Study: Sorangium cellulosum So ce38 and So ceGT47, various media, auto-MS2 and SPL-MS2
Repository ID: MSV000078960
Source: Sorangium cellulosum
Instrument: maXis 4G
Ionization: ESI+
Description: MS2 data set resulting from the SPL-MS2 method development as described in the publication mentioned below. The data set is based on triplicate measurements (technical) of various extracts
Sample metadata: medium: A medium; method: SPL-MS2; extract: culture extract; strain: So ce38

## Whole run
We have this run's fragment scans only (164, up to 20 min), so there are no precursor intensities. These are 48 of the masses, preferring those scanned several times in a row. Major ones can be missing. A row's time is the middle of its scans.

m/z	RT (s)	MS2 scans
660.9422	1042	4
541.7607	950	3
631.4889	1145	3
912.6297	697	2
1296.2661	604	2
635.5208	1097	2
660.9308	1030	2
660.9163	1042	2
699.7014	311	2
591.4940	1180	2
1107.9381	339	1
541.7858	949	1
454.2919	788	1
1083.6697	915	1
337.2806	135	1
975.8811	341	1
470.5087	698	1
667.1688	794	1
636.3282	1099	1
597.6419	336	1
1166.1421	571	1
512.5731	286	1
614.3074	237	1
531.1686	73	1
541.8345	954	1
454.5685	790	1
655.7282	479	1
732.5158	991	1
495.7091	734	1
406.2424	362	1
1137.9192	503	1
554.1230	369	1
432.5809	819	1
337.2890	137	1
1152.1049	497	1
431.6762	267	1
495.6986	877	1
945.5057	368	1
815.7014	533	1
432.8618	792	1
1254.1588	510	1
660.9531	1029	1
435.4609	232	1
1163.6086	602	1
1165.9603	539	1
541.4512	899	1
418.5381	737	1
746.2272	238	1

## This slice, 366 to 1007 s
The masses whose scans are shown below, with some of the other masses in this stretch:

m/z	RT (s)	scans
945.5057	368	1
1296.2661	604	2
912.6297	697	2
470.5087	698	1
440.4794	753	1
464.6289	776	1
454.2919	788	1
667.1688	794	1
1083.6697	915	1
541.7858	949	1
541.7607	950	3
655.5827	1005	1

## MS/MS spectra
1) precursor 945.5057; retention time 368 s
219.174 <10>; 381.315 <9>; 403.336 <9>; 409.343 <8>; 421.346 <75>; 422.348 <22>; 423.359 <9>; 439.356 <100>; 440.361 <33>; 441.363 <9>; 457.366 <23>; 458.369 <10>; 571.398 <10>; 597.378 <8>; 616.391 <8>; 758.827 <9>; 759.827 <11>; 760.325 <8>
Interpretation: Likely formula C47H76O19 ([M+H]+, ion C47H77O19+). Estimated probability 0.93.
Ranked candidates for C47H76O19 [M+H]+: Kudzusaponin SA2, CC1(C)CC2C3=CCC4C5(C)CCC(OC6OC(C(=O)O)C(O)C(O)C6OC6OC(CO)C(O)C(O)C6O)C(C)(CO)C5CCC4(C)C3(C)CCC2(C)C(OC2OCC(O)C(O)C2O)C1O (20%); CC1(C)CC2C3=CCC4C5(C)CCC(OC6OC(C(=O)O)C(O)C(O)C6OC6OC(CO)C(O)C(O)C6O)C(C)(CO)C5CCC4(C)C3(C)CCC2(C)C(O)C1OC1OCC(O)C(O)C1O (3%); something else (77%)
Peak formulas, by exact mass: 597.378: C36H53O7+; 571.398: C35H55O6+; 457.366: C30H49O3+; 439.356: C30H47O2+; 421.346: C30H45O+; 403.336: C30H43+; 381.315: C27H41O+; 219.174: C15H23O+

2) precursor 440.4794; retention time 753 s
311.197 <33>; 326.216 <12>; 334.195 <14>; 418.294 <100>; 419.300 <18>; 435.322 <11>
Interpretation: Ion formula probably C29H62NO+. This scan alone may not settle the call.

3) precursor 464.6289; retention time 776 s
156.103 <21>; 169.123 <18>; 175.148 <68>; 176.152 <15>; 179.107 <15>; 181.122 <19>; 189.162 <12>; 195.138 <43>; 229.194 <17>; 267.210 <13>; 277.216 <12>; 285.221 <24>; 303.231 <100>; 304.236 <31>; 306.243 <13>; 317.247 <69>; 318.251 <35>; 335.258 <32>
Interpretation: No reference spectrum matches. Formula: undetermined. By mass alone: 169.123 C10H17O2+.

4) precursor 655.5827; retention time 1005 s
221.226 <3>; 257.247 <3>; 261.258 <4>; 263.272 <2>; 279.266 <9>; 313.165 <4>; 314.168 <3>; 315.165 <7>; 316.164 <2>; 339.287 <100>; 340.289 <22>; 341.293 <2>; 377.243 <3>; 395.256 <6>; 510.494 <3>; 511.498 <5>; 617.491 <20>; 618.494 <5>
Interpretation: Ion formula probably C38H80NaO6+. This scan alone may not settle the call. Estimated probability 0.89.

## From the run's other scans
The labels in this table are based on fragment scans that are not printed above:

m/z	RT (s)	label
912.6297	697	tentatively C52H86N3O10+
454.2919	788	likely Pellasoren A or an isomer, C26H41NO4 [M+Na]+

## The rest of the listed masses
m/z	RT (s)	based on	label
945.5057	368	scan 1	probably C47H76O19 [M+H]+
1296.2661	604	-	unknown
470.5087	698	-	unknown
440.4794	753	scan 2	tentatively C29H62NO+
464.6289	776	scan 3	unknown
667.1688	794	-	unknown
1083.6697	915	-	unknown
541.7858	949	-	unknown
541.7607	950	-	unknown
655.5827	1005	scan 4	tentatively C38H80NaO6+